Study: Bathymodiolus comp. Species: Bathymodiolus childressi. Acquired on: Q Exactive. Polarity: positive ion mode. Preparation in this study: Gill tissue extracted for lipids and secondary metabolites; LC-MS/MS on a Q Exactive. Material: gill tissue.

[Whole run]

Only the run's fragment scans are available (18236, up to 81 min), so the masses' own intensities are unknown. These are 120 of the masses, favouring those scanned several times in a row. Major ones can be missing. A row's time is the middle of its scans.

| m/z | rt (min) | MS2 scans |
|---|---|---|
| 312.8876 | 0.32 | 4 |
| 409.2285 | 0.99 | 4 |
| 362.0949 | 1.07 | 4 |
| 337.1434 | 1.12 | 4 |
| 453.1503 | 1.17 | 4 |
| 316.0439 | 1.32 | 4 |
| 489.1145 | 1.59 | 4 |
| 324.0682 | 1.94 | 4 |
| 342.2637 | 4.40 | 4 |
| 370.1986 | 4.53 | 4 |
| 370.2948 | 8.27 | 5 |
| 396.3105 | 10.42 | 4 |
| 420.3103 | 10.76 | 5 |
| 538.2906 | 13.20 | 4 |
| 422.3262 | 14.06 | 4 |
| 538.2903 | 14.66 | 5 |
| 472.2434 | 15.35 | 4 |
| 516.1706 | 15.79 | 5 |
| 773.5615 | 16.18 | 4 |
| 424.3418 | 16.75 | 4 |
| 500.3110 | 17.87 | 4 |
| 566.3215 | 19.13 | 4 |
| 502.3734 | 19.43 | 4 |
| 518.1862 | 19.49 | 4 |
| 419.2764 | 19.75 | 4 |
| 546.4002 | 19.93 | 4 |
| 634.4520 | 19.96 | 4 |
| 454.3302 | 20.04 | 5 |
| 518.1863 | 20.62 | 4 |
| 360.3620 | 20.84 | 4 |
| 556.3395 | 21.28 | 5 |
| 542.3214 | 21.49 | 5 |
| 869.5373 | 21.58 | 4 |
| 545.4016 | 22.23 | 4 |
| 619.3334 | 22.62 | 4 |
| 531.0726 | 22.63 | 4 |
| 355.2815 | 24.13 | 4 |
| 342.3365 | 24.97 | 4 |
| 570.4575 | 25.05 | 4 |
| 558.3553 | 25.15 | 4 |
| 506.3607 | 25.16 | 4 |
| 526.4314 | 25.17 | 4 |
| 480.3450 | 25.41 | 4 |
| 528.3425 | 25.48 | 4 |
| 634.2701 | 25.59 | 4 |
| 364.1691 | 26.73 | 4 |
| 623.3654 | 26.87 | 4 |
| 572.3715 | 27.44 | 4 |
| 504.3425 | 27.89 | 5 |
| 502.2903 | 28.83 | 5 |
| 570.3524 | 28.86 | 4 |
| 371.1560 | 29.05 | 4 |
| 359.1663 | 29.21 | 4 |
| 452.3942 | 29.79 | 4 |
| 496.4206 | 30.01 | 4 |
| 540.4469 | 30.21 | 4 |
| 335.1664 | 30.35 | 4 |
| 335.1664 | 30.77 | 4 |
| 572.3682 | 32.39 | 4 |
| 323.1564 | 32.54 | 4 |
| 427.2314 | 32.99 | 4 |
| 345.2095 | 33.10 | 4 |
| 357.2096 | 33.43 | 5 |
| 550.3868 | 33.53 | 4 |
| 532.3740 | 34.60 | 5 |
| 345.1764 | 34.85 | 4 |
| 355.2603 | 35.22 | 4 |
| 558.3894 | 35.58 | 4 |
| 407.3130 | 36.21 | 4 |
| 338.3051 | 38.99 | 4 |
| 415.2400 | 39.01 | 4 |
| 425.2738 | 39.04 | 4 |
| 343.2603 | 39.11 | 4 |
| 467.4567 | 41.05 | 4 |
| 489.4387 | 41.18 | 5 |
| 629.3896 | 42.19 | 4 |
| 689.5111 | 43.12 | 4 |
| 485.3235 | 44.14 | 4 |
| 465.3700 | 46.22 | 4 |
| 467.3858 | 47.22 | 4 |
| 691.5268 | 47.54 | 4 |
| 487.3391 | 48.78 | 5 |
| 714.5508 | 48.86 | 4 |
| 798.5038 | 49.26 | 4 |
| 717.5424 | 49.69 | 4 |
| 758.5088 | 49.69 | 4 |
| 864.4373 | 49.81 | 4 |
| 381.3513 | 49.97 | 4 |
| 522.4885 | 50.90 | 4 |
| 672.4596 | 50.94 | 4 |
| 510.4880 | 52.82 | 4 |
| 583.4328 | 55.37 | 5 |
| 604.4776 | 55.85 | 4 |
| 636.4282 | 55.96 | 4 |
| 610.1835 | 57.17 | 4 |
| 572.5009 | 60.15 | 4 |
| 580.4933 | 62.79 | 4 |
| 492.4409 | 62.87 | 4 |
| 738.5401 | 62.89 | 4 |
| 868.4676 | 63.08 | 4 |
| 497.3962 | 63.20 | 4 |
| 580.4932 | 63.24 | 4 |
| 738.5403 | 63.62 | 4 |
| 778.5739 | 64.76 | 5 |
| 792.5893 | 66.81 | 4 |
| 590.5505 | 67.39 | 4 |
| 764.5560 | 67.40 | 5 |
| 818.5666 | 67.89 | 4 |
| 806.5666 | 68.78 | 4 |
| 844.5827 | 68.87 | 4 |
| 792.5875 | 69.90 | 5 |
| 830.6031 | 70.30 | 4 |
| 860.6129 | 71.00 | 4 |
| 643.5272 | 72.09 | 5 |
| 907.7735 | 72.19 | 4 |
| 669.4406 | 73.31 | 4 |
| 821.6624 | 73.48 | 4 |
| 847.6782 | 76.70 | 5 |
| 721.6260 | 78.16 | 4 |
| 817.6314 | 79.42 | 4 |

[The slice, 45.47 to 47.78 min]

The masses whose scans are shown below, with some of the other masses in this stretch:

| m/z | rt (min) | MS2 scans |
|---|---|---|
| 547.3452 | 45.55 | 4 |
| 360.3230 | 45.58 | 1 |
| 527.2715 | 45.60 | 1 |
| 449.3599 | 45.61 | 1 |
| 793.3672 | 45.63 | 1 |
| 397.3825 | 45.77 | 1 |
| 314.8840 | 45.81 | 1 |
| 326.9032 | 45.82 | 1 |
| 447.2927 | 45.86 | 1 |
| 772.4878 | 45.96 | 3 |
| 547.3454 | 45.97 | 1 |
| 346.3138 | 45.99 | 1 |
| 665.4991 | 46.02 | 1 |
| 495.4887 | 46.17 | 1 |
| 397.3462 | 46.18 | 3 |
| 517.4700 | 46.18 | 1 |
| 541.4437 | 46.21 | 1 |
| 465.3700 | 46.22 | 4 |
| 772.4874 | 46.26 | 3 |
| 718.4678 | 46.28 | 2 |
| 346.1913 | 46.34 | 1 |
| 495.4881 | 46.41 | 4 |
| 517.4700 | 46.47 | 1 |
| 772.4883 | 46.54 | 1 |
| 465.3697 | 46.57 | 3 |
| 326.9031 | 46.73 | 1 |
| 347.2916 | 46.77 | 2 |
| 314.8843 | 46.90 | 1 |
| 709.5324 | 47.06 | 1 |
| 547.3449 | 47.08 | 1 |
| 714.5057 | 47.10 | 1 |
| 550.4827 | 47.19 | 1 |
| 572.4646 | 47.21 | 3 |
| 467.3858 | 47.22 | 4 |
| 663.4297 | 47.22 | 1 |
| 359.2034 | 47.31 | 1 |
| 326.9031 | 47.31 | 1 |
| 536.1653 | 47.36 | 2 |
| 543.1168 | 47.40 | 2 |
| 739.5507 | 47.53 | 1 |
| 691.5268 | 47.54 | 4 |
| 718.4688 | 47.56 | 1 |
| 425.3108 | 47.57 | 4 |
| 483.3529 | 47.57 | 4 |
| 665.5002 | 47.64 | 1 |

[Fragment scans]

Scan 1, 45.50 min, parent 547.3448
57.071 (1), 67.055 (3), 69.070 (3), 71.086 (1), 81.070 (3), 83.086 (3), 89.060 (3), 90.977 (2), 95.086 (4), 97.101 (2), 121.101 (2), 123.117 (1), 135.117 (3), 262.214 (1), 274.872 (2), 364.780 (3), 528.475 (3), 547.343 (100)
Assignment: Fragments with one fitting formula: 123.117 C9H15+, 97.101 C7H13+, 95.086 C7H11+, 89.060 C4H9O2+, 83.086 C6H11+, 81.070 C6H9+, 71.086 C5H11+, 69.070 C5H9+, 67.055 C5H7+. Possible markers: 89.060 (polyethylene glycol unit).

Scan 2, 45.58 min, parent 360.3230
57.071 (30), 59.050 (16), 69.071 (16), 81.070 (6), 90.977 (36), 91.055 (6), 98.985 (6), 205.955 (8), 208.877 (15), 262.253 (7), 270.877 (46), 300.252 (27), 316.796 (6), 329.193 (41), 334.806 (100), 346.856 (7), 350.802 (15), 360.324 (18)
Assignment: Composition C22H43NNaO+; not identified further. This ion alone may not settle the call.

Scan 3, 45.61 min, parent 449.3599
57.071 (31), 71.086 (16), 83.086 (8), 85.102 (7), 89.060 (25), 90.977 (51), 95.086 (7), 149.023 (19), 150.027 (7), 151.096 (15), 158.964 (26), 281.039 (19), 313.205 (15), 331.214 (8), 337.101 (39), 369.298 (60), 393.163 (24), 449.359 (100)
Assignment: Fragments with one fitting formula: 149.023 C8H5O3+, 95.086 C7H11+, 89.060 C4H9O2+, 85.102 C6H13+, 83.086 C6H11+, 71.086 C5H11+. Possible markers: 149.023 (phthalate), 89.060 (polyethylene glycol unit).

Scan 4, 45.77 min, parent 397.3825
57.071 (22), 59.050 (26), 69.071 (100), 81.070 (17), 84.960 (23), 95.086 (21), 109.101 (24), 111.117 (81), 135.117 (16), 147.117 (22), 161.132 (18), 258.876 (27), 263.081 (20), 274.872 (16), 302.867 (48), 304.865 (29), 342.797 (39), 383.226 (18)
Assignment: Fragments with one fitting formula: 147.117 C11H15+, 111.117 C8H15+, 109.101 C8H13+, 95.086 C7H11+, 81.070 C6H9+, 69.071 C5H9+, 59.050 C3H7O+.

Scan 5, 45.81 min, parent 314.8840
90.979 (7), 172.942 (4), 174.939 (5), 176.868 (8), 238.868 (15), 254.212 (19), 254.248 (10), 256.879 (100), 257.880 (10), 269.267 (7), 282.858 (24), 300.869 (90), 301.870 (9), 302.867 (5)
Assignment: Likely inorganic or metal-containing ion.

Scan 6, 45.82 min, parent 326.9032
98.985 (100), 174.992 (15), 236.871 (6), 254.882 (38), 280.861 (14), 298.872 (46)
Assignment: Likely inorganic or metal-containing ion.

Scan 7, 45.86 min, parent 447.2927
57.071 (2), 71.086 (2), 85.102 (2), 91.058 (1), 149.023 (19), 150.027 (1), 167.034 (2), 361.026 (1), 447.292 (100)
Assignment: Composition C21H44NaO8+; not identified further. This ion alone may not settle the call.

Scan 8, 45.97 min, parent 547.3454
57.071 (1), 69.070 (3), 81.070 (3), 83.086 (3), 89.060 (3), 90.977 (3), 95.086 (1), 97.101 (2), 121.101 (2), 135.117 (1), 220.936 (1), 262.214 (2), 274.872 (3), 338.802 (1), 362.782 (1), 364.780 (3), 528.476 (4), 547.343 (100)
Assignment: Fragments with one fitting formula: 135.117 C10H15+, 121.101 C9H13+, 97.101 C7H13+, 95.086 C7H11+, 89.060 C4H9O2+, 83.086 C6H11+, 81.070 C6H9+, 69.070 C5H9+, 57.071 C4H9+. Possible markers: 89.060 (polyethylene glycol unit).

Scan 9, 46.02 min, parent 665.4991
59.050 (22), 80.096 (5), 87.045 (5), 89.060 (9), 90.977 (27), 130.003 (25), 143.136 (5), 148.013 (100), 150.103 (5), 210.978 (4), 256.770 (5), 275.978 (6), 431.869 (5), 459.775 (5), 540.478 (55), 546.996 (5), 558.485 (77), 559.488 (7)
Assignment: Likely formula C36H71N2O5P ([M+Na]+, ion C36H71N2NaO5P+). This ion alone may not settle the call.
Peaks:
m/z 540.478 C34H63NNaO2+ loss of C2H8NO3P
m/z 148.013 C2H8NNaO3P+
m/z 87.045 C4H7O2+
m/z 59.050 C3H7O+

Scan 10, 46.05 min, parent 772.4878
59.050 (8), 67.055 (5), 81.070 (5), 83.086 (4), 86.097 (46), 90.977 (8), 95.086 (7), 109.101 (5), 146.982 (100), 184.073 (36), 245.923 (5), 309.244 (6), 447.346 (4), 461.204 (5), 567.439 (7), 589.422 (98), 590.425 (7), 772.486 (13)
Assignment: Likely formula C42H72NO8P ([M+Na]+, ion C42H72NNaO8P+).
Peaks:
m/z 772.486 precursor
m/z 589.422 C30H63NaO7P+ loss of C12H9NO
m/z 447.346 C26H48NaO4+
m/z 309.244 C19H33O3+
m/z 146.982 C2H5NaO4P+
m/z 109.101 C8H13+
m/z 95.086 C7H11+
m/z 86.097 C5H12N+
m/z 83.086 C6H11+
m/z 81.070 C6H9+
m/z 67.055 C5H7+
m/z 59.050 C3H7O+

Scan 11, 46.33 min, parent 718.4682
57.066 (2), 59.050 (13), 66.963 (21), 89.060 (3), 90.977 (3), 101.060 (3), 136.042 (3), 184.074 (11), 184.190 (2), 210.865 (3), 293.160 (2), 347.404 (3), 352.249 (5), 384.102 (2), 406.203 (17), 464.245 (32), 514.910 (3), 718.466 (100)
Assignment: Fragments with one fitting formula: 101.060 C5H9O2+, 89.060 C4H9O2+, 59.050 C3H7O+.

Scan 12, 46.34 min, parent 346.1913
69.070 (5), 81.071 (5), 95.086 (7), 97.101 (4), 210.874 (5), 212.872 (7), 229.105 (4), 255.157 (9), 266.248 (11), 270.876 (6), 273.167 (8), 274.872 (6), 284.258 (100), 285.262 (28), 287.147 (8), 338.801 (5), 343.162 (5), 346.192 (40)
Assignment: Fragments with one fitting formula: 95.086 C7H11+, 69.070 C5H9+.

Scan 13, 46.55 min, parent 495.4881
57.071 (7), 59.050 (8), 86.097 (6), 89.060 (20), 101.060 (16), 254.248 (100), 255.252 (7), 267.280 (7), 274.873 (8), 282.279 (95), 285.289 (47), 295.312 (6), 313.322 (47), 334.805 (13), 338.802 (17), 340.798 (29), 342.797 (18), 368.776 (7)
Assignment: Likely formula C31H62N2O2 ([M+H]+, ion C31H63N2O2+).

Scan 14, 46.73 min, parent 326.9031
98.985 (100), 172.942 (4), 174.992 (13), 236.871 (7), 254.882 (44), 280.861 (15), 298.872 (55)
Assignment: Likely inorganic or metal-containing ion.

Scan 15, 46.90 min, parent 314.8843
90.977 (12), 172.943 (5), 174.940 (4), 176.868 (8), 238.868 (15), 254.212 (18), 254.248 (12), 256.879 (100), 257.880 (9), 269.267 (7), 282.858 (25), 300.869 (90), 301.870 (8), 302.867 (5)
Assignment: Likely inorganic or metal-containing ion.

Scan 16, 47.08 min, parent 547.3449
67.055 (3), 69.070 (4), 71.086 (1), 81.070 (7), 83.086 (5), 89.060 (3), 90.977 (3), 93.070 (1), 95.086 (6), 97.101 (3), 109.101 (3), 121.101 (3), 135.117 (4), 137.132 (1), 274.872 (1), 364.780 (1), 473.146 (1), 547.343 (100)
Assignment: Fragments with one fitting formula: 137.132 C10H17+, 121.101 C9H13+, 109.101 C8H13+, 97.101 C7H13+, 95.086 C7H11+, 93.070 C7H9+, 89.060 C4H9O2+, 83.086 C6H11+, 81.070 C6H9+, 71.086 C5H11+, 69.070 C5H9+, 67.055 C5H7+. Possible markers: 89.060 (polyethylene glycol unit).

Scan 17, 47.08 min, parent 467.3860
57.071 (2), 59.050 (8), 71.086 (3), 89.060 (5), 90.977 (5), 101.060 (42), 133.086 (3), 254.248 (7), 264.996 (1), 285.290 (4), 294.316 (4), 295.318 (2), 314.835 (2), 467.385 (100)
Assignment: Fragments with one fitting formula: 101.060 C5H9O2+, 89.060 C4H9O2+, 71.086 C5H11+.

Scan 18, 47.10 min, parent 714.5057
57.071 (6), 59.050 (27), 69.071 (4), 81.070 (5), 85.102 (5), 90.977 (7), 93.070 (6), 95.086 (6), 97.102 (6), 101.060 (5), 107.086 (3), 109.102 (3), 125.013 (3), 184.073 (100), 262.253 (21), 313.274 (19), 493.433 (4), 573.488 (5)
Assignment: Ion formula probably C39H73NO8P+. Class: Glycerophospholipids.
Peaks:
m/z 573.488 C37H65O4+ loss of C2H8NO4P
m/z 313.274 C19H37O3+
m/z 262.253 C18H32N+
m/z 184.073 C5H15NO4P+
m/z 101.060 C5H9O2+
m/z 97.102 C7H13+
m/z 95.086 C7H11+
m/z 93.070 C7H9+
m/z 85.102 C6H13+
m/z 81.070 C6H9+
m/z 59.050 C3H7O+
m/z 57.071 C4H9+

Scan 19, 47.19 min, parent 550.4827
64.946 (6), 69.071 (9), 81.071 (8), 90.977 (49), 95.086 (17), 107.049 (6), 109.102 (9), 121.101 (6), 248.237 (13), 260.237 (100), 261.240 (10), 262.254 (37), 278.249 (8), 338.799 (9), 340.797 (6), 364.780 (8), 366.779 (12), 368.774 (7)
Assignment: Composition C34H64NO4+; not identified further.

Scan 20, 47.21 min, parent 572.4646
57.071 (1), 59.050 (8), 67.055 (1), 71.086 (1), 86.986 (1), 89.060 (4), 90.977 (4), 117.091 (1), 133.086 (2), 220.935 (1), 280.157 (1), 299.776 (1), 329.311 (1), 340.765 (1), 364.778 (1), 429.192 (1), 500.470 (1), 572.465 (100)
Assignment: Tentatively the lipid Cer 34:3;O3 (C34H63NO4, [M+Na]+). This ion alone may not settle the call.
Peaks:
m/z 572.465 precursor
m/z 500.470 C30H62NO4+ loss of C4HNa
m/z 117.091 C6H13O2+
m/z 71.086 C5H11+
m/z 67.055 C5H7+
m/z 59.050 C3H7O+
m/z 57.071 C4H9+

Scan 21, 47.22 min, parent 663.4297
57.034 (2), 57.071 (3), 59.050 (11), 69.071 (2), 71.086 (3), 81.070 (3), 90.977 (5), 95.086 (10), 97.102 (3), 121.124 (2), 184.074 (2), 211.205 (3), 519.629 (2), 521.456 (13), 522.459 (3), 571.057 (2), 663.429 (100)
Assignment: Fragments with one fitting formula: 97.102 C7H13+, 95.086 C7H11+, 81.070 C6H9+, 71.086 C5H11+, 59.050 C3H7O+, 57.034 C3H5O+. Formula candidates: C34H63O12+, score 0.12.

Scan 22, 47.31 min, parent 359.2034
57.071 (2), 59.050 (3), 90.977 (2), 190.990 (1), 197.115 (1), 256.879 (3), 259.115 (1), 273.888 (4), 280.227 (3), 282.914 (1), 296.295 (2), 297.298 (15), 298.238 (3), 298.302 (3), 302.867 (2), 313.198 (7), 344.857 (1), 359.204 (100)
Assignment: Mass differences fit CH2O2 to 313.198. Fragments with one fitting formula: 59.050 C3H7O+, 57.071 C4H9+.

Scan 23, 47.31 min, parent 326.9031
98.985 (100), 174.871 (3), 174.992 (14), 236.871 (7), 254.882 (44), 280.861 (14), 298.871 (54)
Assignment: Likely inorganic or metal-containing ion.

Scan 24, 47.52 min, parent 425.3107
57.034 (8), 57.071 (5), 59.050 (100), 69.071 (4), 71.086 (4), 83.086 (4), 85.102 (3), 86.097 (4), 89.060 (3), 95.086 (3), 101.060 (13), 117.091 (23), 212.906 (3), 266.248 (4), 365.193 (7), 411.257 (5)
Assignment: PPG (7), CC(O)COC(C)COC(C)COC(C)COC(C)COC(C)COC(C)CO or a close isomer (C21H44O8, [M+H]+). Class: Organooxygen compounds.
Candidates for C21H44O8 [M+H]+, with the chance of each:
PPG (7), CC(O)COC(C)COC(C)COC(C)COC(C)COC(C)COC(C)CO, p=0.47
not listed, p=0.53
Peaks:
m/z 117.091 C6H13O2+
m/z 101.060 C5H9O2+
m/z 71.086 C5H11+
m/z 69.071 C5H9+
m/z 59.050 C3H7O+
m/z 57.071 C4H9+
m/z 57.034 C3H5O+

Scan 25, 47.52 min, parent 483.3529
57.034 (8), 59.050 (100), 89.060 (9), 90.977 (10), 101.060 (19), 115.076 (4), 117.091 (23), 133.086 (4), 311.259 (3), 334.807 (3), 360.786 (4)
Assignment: PPG (8), CC(O)COC(C)COC(C)COC(C)COC(C)COC(C)COC(C)COC(C)CO or a close isomer (C24H50O9, [M+H]+). Class: Organooxygen compounds.
Candidates for C24H50O9 [M+H]+, with the chance of each:
PPG (8), CC(O)COC(C)COC(C)COC(C)COC(C)COC(C)COC(C)COC(C)CO, p=0.43
not listed, p=0.57
Peaks:
m/z 133.086 C6H13O3+
m/z 117.091 C6H13O2+
m/z 115.076 C6H11O2+
m/z 101.060 C5H9O2+
m/z 89.060 C4H9O2+
m/z 59.050 C3H7O+
m/z 57.034 C3H5O+

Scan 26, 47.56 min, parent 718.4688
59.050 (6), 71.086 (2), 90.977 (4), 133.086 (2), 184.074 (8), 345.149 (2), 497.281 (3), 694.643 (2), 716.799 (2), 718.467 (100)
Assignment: Fragments with one fitting formula: 133.086 C6H13O3+, 71.086 C5H11+, 59.050 C3H7O+. Possible markers: 133.086 (polyethylene glycol unit).

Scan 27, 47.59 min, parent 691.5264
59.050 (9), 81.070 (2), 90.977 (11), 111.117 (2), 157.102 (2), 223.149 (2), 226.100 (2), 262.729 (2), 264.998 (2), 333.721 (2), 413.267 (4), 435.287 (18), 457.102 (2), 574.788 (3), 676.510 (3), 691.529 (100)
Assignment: Fragments with one fitting formula: 157.102 C12H13+, 111.117 C8H15+, 81.070 C6H9+.

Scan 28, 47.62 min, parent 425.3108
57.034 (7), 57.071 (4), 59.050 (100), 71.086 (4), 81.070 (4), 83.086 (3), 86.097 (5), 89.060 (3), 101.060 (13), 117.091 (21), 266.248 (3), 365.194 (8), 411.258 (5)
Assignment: PPG (7), CC(O)COC(C)COC(C)COC(C)COC(C)COC(C)COC(C)CO or a close isomer (C21H44O8, [M+H]+). Class: Organooxygen compounds.
Candidates for C21H44O8 [M+H]+, with the chance of each:
PPG (7), CC(O)COC(C)COC(C)COC(C)COC(C)COC(C)COC(C)CO, p=0.47
not listed, p=0.53
Peaks:
m/z 117.091 C6H13O2+
m/z 101.060 C5H9O2+
m/z 71.086 C5H11+
m/z 59.050 C3H7O+
m/z 57.071 C4H9+
m/z 57.034 C3H5O+

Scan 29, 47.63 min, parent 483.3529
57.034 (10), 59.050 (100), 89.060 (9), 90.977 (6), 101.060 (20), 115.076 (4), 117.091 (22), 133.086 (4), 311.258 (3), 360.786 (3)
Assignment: PPG (8), CC(O)COC(C)COC(C)COC(C)COC(C)COC(C)COC(C)COC(C)CO or a close isomer (C24H50O9, [M+H]+). Class: Organooxygen compounds.
Candidates for C24H50O9 [M+H]+, with the chance of each:
PPG (8), CC(O)COC(C)COC(C)COC(C)COC(C)COC(C)COC(C)COC(C)CO, p=0.44
not listed, p=0.56
Peaks:
m/z 133.086 C6H13O3+
m/z 117.091 C6H13O2+
m/z 101.060 C5H9O2+
m/z 89.060 C4H9O2+
m/z 59.050 C3H7O+
m/z 57.034 C3H5O+

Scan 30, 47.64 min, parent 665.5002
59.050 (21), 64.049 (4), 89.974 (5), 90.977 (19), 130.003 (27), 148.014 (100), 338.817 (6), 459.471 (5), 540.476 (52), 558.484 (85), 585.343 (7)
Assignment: Likely formula C36H71N2O5P ([M+Na]+, ion C36H71N2NaO5P+). This ion alone may not settle the call.
Peaks:
m/z 540.476 C34H63NNaO2+ loss of C2H8NO3P
m/z 148.014 C2H8NNaO3P+
m/z 59.050 C3H7O+

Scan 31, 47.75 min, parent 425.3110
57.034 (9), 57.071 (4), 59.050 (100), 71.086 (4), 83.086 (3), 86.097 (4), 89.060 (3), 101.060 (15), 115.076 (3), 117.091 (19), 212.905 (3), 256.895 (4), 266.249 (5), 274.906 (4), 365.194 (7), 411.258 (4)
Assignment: PPG (7), CC(O)COC(C)COC(C)COC(C)COC(C)COC(C)COC(C)CO or a close isomer (C21H44O8, [M+H]+). Class: Organooxygen compounds.
Candidates for C21H44O8 [M+H]+, with the chance of each:
PPG (7), CC(O)COC(C)COC(C)COC(C)COC(C)COC(C)COC(C)CO, p=0.47
not listed, p=0.53
Peaks:
m/z 117.091 C6H13O2+
m/z 101.060 C5H9O2+
m/z 59.050 C3H7O+
m/z 57.071 C4H9+
m/z 57.034 C3H5O+

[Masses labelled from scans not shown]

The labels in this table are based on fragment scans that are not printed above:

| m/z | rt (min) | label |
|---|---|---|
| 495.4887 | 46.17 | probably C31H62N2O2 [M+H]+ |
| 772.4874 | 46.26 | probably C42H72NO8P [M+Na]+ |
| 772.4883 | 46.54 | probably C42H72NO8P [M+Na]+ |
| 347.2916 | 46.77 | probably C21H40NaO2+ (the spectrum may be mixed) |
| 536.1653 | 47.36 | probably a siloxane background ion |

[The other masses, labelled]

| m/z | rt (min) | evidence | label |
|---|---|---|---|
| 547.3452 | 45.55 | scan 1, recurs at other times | no label (perhaps background, or a peak's tail) |
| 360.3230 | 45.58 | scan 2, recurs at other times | probably C22H43NNaO+ (perhaps background, or a peak's tail) |
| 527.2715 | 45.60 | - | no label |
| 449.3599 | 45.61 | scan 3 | no label |
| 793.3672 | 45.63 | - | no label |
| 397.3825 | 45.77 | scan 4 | no label |
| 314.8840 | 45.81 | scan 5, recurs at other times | probably an inorganic or metal-containing ion (perhaps background, or a peak's tail) |
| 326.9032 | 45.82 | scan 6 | probably an inorganic or metal-containing ion |
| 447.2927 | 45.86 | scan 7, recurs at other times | probably C21H44NaO8+ (perhaps background, or a peak's tail) |
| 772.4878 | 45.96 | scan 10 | probably C42H72NO8P [M+Na]+ |
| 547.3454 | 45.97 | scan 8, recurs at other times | no label (perhaps background, or a peak's tail) |
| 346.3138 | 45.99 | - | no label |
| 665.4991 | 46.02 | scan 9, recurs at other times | probably C36H71N2O5P [M+Na]+ (perhaps background, or a peak's tail) |
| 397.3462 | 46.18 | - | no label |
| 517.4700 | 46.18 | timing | probably [M+Na]+ of the molecule that gives 495.4887 (C31H62N2O2) |
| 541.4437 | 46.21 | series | likely a PEG-type polymer or detergent, one of a series with steps of C2H4O |
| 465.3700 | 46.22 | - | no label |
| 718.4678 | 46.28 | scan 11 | no label |
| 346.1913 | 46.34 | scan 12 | no label |
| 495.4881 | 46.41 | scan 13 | probably C31H62N2O2 [M+H]+ |
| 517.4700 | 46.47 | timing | probably [M+Na]+ of the molecule that gives 495.4881 (C31H62N2O2) |
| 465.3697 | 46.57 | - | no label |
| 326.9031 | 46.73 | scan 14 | probably an inorganic or metal-containing ion |
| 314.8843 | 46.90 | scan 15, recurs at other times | probably an inorganic or metal-containing ion (perhaps background, or a peak's tail) |
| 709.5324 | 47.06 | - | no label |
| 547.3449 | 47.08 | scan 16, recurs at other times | no label (perhaps background, or a peak's tail) |
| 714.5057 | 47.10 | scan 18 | tentatively C39H73NO8P+ |
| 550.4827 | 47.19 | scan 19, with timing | probably [M+H]+ of the molecule that gives 572.4646 (tentatively Cer 34:3;O3) |
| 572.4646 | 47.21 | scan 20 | tentatively Cer 34:3;O3, C34H63NO4 [M+Na]+ |
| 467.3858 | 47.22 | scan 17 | no label |
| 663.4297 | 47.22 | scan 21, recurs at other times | no label (perhaps background, or a peak's tail) |
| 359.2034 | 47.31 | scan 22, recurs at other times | no label (perhaps background, or a peak's tail) |
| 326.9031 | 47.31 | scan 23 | probably an inorganic or metal-containing ion |
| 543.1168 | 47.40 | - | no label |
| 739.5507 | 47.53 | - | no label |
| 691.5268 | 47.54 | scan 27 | no label |
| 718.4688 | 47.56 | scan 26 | no label |
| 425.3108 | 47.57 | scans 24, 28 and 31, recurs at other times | PPG (7) or an isomer, C21H44O8 [M+H]+, usually a lab contaminant (perhaps background, or a peak's tail) |
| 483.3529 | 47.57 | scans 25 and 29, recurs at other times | PPG (8) or an isomer, C24H50O9 [M+H]+, usually a lab contaminant (perhaps background, or a peak's tail) |
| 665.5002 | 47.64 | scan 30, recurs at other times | probably C36H71N2O5P [M+Na]+ (perhaps background, or a peak's tail) |

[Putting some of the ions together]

- At 46.17 min, 2 masses probably come from one molecule, C31H62N2O2: 495.4887 [M+H]+ and 517.4700 [M+Na]+.
- At 46.41 min, 2 masses probably come from one molecule, C31H62N2O2: 495.4881 [M+H]+ and 517.4700 [M+Na]+.
- At 47.21 min, 2 masses probably come from one molecule, tentatively Cer 34:3;O3 (C34H63NO4): 572.4646 [M+Na]+ and 550.4827 [M+H]+.